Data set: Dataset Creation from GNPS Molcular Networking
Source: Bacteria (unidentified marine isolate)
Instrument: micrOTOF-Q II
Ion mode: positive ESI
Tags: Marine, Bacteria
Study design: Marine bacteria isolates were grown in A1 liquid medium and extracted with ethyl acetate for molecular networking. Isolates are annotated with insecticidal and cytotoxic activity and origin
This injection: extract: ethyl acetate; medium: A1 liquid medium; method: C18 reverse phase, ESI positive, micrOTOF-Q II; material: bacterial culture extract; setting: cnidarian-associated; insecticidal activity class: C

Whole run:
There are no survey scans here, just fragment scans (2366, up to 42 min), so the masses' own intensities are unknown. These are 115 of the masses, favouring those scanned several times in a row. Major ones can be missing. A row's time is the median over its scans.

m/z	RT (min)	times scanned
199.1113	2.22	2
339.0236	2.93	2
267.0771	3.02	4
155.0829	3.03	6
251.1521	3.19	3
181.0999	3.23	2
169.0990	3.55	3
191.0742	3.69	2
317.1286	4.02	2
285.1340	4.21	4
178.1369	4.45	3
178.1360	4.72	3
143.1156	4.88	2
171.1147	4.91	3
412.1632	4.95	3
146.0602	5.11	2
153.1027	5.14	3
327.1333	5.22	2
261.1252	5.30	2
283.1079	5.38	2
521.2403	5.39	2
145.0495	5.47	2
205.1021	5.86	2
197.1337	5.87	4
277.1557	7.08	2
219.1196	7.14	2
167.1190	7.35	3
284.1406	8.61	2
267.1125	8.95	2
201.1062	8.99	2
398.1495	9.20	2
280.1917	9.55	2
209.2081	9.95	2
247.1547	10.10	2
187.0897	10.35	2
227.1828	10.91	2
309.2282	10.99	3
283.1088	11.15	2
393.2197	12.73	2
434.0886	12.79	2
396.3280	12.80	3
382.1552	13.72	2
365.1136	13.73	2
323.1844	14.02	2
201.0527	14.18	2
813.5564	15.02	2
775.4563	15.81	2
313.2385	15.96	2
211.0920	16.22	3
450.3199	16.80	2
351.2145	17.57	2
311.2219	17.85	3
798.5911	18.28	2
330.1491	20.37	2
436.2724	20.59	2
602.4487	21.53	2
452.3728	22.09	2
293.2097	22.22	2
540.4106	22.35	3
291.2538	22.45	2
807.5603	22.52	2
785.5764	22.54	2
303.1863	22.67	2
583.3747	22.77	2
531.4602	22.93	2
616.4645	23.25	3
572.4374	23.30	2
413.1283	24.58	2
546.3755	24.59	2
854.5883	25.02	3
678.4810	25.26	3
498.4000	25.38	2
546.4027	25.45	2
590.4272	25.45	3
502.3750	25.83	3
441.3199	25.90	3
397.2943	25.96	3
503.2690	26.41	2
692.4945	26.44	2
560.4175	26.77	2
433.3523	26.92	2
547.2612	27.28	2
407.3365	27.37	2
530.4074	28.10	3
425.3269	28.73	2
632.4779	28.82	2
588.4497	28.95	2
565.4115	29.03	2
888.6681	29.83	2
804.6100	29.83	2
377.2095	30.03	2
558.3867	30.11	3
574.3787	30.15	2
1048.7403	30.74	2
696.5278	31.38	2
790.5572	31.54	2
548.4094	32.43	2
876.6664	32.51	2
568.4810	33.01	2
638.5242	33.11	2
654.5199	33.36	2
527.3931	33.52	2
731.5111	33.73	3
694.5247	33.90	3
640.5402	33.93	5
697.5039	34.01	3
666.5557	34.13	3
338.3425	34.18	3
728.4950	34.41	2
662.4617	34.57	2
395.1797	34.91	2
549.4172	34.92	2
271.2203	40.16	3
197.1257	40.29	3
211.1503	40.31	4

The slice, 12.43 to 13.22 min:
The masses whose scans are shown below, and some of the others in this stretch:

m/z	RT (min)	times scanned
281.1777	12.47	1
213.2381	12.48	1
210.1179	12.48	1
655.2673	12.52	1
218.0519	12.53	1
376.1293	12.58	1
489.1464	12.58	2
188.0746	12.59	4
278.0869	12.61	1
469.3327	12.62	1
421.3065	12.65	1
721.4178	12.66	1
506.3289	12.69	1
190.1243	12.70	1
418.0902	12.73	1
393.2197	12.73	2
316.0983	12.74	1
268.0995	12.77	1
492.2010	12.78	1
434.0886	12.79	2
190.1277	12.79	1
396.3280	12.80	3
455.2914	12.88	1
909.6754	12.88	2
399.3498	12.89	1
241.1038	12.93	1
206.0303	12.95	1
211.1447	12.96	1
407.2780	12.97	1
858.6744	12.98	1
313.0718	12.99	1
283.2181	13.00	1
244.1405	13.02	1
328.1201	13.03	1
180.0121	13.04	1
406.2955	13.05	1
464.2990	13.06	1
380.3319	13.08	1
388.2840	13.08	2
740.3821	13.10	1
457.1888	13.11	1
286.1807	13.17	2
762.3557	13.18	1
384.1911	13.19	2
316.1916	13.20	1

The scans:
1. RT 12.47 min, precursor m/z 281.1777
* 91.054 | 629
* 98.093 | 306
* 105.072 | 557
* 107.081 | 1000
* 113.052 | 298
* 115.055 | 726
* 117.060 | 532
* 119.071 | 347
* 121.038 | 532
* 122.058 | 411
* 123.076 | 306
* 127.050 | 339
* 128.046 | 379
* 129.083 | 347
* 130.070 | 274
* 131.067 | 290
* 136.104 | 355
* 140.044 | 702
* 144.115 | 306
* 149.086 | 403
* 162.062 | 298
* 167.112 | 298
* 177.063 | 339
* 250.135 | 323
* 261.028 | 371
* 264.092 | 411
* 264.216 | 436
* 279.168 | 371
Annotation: Precursor loses CH5N to 250.135. By mass alone: 119.071 C5H11O3+, 91.054 C7H7+. Commonly read as 91.054 (benzyl or tropylium), though other structures fit.

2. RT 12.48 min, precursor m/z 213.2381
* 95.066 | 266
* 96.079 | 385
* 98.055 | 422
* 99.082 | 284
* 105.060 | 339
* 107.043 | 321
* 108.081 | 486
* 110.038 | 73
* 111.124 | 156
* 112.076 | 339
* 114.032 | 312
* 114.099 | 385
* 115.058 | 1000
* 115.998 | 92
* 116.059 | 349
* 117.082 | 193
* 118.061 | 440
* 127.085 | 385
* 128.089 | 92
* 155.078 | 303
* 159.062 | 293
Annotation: No annotation.

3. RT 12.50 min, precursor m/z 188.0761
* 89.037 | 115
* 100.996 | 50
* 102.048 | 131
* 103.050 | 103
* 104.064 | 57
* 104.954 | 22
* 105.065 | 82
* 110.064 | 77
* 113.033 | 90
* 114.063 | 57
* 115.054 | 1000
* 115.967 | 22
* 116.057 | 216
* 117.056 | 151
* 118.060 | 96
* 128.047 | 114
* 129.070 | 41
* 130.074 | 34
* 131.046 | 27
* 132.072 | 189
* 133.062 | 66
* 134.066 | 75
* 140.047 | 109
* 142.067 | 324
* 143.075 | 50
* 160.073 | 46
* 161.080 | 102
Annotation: By mass alone: 113.033 C4H5N2O2+, 105.065 C3H9N2O2+.

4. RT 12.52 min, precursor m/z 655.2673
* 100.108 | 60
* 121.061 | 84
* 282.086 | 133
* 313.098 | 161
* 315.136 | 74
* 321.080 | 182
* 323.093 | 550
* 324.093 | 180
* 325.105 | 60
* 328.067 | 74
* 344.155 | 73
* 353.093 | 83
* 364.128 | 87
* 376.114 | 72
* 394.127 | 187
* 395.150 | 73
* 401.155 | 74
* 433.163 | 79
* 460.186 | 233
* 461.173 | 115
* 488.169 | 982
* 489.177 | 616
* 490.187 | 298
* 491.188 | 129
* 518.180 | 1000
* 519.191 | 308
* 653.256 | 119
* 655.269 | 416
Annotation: Best ion formula, uncertain: C37H39N2O9+.
Peak assignments:
121.061: C3H9N2O3+
282.086: C17H14O4+•
313.098: C25H13+
315.136: C22H19O2+
323.093: C22H13NO2+•
325.105: C19H17O5+
394.127: C22H20NO6+
401.155: C17H25N2O9+
433.163: C26H25O6+
461.173: C31H25O4+
488.169: C28H26NO7+
489.177: C31H25N2O4+
490.187: C31H26N2O4+•
518.180: C29H28NO8+
519.191: C32H27N2O5+
655.269: precursor

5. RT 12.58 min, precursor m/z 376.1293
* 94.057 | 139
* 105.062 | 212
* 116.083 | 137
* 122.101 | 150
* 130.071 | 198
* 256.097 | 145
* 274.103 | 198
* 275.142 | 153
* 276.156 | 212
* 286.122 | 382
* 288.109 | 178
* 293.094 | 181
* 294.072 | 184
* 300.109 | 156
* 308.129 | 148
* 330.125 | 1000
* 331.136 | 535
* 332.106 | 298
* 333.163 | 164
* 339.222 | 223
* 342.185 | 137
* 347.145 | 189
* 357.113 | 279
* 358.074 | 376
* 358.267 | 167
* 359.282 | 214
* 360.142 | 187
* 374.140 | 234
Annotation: No confident match or formula.

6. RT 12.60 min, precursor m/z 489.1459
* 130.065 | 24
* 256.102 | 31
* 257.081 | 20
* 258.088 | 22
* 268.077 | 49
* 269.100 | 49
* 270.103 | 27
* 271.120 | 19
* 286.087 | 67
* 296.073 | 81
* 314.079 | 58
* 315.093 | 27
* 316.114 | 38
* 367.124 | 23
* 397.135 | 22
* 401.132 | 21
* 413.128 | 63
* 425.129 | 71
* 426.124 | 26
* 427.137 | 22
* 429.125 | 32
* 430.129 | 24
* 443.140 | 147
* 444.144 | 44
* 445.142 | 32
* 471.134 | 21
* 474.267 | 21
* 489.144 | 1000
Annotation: Formula candidates: C18H25N4O12+ 0.09. By mass alone: 130.065 C9H8N+. Commonly read as 130.065 (indole methylene), though other structures fit.

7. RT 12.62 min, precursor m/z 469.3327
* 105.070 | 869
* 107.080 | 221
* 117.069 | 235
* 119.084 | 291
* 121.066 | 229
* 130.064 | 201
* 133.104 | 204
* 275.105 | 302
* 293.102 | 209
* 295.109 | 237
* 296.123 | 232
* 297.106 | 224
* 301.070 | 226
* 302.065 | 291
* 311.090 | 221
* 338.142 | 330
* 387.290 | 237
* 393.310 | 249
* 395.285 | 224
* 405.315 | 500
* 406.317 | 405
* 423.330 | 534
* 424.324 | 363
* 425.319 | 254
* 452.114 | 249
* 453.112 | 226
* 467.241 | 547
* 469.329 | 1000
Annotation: Best ion formula, uncertain: C30H45O4+. Some main peaks are unassigned, so the spectrum may be mixed.

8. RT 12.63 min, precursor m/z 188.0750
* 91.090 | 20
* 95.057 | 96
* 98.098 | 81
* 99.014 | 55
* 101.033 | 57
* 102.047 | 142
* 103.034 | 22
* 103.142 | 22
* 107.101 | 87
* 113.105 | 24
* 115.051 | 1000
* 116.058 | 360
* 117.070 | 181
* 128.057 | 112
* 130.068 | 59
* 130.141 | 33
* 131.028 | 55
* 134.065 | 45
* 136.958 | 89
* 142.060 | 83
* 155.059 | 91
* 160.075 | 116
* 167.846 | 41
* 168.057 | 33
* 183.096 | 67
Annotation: By mass alone: 142.060 C5H8N3O2+, 101.033 C3H5N2O2+.

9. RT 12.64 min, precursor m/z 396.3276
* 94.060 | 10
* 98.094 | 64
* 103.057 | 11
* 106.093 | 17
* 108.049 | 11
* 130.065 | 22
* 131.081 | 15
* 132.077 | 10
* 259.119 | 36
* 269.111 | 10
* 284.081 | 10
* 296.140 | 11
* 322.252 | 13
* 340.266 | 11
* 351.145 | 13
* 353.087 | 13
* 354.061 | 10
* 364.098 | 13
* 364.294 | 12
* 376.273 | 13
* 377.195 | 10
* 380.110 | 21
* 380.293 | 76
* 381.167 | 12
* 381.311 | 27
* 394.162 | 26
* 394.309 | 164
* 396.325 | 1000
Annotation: Best ion formula, uncertain: C27H42NO+.

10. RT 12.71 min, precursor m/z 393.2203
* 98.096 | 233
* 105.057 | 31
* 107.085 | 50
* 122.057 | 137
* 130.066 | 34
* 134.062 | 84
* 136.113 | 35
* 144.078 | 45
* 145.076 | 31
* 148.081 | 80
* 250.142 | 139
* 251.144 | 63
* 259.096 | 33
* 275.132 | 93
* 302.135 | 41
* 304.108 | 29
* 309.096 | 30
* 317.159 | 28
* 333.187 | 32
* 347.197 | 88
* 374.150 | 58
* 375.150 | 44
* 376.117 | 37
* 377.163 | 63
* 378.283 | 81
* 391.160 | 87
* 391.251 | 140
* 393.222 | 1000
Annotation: By mass alone: 107.085 C8H11+, 98.096 C6H12N+.

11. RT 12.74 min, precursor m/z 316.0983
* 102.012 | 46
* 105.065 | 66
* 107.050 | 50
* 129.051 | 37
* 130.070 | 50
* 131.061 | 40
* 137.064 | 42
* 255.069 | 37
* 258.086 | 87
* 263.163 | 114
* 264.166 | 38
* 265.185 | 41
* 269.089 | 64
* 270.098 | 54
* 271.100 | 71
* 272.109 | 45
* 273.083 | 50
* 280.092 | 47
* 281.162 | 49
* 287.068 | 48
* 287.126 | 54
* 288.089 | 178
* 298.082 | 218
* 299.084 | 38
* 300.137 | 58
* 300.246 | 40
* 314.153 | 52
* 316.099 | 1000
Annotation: By mass alone: 105.065 C3H9N2O2+.

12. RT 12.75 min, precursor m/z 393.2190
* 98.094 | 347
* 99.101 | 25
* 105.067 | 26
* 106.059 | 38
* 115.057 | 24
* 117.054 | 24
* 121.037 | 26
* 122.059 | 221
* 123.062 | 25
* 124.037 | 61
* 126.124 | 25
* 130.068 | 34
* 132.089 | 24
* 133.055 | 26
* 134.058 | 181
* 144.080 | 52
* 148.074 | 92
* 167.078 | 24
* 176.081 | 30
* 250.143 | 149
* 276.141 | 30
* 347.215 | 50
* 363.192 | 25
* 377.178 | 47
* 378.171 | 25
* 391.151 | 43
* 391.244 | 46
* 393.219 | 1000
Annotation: By mass alone: 144.080 C10H10N+, 117.054 C5H9O3+.

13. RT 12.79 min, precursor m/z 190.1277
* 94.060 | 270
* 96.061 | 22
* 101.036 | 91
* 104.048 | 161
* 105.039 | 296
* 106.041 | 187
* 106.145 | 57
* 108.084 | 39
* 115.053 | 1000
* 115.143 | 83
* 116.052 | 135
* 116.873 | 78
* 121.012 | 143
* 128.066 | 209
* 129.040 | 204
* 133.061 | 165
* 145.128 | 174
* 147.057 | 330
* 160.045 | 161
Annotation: Not annotated.

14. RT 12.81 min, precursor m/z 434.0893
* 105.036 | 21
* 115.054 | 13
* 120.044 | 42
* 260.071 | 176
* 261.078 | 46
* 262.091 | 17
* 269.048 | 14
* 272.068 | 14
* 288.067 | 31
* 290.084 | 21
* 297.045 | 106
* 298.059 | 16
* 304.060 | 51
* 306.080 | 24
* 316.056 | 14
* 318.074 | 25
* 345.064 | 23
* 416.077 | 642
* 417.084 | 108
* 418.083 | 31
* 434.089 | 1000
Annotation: Formula candidates: C18H21NNaO8S+ 0.66. If right, neutral C18H21NO8S, [M+Na]+. Assuming C18H21NNaO8S+: assigned ions: 416.077 C18H19NNaO7S+, 304.060 C13H15NNaO4S+, 261.078 C11H17O5S+, 120.044 C7H6NO+. Precursor loses H2O to 416.077.

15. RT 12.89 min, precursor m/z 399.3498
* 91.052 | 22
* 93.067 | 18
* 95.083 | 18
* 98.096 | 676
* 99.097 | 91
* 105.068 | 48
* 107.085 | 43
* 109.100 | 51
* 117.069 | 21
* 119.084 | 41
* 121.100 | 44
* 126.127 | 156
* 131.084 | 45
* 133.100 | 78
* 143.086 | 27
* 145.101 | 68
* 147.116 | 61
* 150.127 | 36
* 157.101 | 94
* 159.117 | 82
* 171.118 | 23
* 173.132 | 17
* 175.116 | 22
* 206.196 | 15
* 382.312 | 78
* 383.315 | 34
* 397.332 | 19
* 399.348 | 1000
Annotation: By mass alone: 159.117 C12H15+, 157.101 C12H13+, 150.127 C10H16N+, 147.116 C11H15+, 145.101 C11H13+, 133.100 C10H13+, 131.084 C10H11+, 126.127 C8H16N+, 109.100 C8H13+, 107.085 C8H11+, 98.096 C6H12N+.

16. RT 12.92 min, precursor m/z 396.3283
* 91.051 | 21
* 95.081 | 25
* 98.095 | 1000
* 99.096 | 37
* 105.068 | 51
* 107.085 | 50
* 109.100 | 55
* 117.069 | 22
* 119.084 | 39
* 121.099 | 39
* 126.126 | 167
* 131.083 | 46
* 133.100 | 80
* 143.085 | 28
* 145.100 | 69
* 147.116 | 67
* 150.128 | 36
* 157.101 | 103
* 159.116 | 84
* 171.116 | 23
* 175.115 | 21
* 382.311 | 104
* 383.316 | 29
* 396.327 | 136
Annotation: Ion C27H42NO+, likely [M+H]+ of C27H41NO; structure open. Class: Steroids and steroid derivatives.
Peak assignments:
98.095: C6H12N+
107.085: C8H11+
109.100: C8H13+
126.126: C8H16N+
133.100: C10H13+
145.100: C11H13+
147.116: C11H15+
157.101: C12H13+
159.116: C12H15+
396.327: precursor

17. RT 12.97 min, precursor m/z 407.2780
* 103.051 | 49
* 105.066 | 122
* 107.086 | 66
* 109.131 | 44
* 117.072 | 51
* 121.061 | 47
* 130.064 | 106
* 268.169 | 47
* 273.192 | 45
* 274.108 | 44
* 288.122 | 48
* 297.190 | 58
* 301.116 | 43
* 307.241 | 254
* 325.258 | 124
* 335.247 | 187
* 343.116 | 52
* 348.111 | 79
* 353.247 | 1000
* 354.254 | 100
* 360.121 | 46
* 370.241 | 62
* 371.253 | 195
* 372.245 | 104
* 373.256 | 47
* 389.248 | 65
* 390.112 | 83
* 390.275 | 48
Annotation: Ion C24H39O5+, likely [M+H]+ of C24H38O5; structure open. This scan alone may not settle the call.
Chance of each structure for C24H38O5 [M+H]+:
3-alpha-7-beta-12-keto, CC(CCC(=O)O)C1CCC2C3C(O)CC4CC(O)CCC4(C)C3CC(=O)C12C: 6%
7-Ketodeoxycholic acid, CC(CCC(=O)O)C1CCC2C3C(=O)CC4CC(O)CCC4(C)C3CC(O)C12C: 4%
3alpha,9alpha-Dihydroxy-11-oxo-5beta-cholan-24-oic Acid, CC(CCC(=O)O)C1CCC2C3CCC4CC(O)CCC4(C)C3(O)C(=O)CC12C: 3%
none of these: 87%
Peak assignments:
107.086: C8H11+
307.241: C23H31+
353.247: C24H33O2+
354.254: C24H34O2+•

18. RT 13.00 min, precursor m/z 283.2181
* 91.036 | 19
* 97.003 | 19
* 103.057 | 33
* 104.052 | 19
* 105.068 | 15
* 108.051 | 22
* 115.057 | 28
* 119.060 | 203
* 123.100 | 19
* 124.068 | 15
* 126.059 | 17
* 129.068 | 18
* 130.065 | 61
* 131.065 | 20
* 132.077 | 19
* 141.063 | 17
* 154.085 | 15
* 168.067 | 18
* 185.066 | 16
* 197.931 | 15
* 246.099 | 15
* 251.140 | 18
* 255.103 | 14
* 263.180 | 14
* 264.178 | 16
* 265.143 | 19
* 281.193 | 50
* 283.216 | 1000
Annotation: Best ion formula, uncertain: C19H27N2+.
Peak assignments:
119.060: C7H7N2+
130.065: C9H8N+
283.216: precursor

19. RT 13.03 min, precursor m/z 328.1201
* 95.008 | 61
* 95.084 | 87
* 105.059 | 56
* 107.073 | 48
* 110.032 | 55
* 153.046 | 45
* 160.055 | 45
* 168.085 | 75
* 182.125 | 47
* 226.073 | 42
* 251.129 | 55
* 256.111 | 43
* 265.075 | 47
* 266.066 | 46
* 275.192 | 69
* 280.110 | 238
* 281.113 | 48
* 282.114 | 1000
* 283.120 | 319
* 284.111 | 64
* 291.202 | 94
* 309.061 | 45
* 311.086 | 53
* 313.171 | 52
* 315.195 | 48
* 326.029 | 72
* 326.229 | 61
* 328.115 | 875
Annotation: Best ion formula, uncertain: C18H18NO5+.

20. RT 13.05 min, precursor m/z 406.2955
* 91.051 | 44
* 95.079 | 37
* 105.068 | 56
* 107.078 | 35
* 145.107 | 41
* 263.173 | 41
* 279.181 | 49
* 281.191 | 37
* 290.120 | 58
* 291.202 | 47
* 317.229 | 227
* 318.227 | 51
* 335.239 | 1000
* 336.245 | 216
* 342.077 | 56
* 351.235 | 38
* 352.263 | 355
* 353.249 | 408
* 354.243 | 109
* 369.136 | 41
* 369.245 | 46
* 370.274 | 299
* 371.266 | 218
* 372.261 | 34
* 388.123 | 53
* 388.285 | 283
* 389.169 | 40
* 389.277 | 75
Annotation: Best ion formula, uncertain: C24H40NO4+.

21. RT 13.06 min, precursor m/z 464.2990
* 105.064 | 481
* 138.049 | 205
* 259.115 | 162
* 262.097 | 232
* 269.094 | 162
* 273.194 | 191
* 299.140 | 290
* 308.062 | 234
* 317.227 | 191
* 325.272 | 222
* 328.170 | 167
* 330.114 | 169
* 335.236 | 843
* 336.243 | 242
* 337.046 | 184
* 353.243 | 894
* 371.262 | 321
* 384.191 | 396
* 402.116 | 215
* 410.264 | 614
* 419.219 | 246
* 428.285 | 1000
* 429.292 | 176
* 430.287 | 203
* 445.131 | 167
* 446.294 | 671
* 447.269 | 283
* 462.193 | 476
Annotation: Best ion formula, uncertain: C26H42NO6+. This scan alone may not settle the call. Some main peaks are unassigned, so the spectrum may be mixed.

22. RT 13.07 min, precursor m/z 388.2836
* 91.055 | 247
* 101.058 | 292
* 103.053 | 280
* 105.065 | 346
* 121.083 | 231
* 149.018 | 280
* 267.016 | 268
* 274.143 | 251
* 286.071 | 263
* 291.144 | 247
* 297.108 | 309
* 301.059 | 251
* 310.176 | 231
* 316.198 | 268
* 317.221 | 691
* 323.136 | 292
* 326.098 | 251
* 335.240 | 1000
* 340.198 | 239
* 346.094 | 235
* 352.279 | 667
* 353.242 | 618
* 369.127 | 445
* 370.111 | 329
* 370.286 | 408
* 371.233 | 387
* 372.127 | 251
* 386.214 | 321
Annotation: Precursor loses H2O + NH3 to 353.242. By mass alone: 105.065 C3H9N2O2+.

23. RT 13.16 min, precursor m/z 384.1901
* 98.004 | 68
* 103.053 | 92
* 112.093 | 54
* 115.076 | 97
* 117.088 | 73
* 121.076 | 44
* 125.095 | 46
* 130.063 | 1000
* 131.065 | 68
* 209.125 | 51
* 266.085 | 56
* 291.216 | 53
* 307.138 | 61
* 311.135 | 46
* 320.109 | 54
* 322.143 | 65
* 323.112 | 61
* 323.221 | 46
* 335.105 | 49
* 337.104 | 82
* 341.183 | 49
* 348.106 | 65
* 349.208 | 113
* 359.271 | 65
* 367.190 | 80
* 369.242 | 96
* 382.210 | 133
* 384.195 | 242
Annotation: By mass alone: 115.076 C6H11O2+, 103.053 C8H7+.

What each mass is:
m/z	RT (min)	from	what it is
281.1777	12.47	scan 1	no label
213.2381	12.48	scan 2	no label
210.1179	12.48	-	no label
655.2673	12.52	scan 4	tentatively C37H39N2O9+
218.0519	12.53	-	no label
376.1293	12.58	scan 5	no label
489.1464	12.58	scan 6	no label
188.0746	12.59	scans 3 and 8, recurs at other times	no label (perhaps background, or a peak's tail)
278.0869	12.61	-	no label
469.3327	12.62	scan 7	tentatively C30H45O4+ (the spectrum may be mixed)
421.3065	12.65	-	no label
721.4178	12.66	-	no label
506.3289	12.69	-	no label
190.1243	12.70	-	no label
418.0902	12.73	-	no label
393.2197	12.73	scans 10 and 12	no label
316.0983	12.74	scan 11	no label
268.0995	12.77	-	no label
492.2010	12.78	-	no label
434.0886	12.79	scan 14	no label
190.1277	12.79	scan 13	no label
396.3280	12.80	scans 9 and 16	probably C27H41NO [M+H]+
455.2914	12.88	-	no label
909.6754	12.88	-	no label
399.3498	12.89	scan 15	no label
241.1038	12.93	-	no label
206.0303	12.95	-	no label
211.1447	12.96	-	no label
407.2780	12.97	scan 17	probably C24H38O5 [M+H]+
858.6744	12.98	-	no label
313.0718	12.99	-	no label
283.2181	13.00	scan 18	tentatively C19H27N2+
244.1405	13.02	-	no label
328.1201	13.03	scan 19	tentatively C18H18NO5+
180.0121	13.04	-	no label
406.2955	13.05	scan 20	tentatively C24H40NO4+
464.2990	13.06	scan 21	tentatively C26H42NO6+ (the spectrum may be mixed)
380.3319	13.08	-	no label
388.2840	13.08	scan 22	no label
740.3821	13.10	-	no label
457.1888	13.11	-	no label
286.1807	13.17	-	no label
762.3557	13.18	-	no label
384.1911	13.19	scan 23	no label
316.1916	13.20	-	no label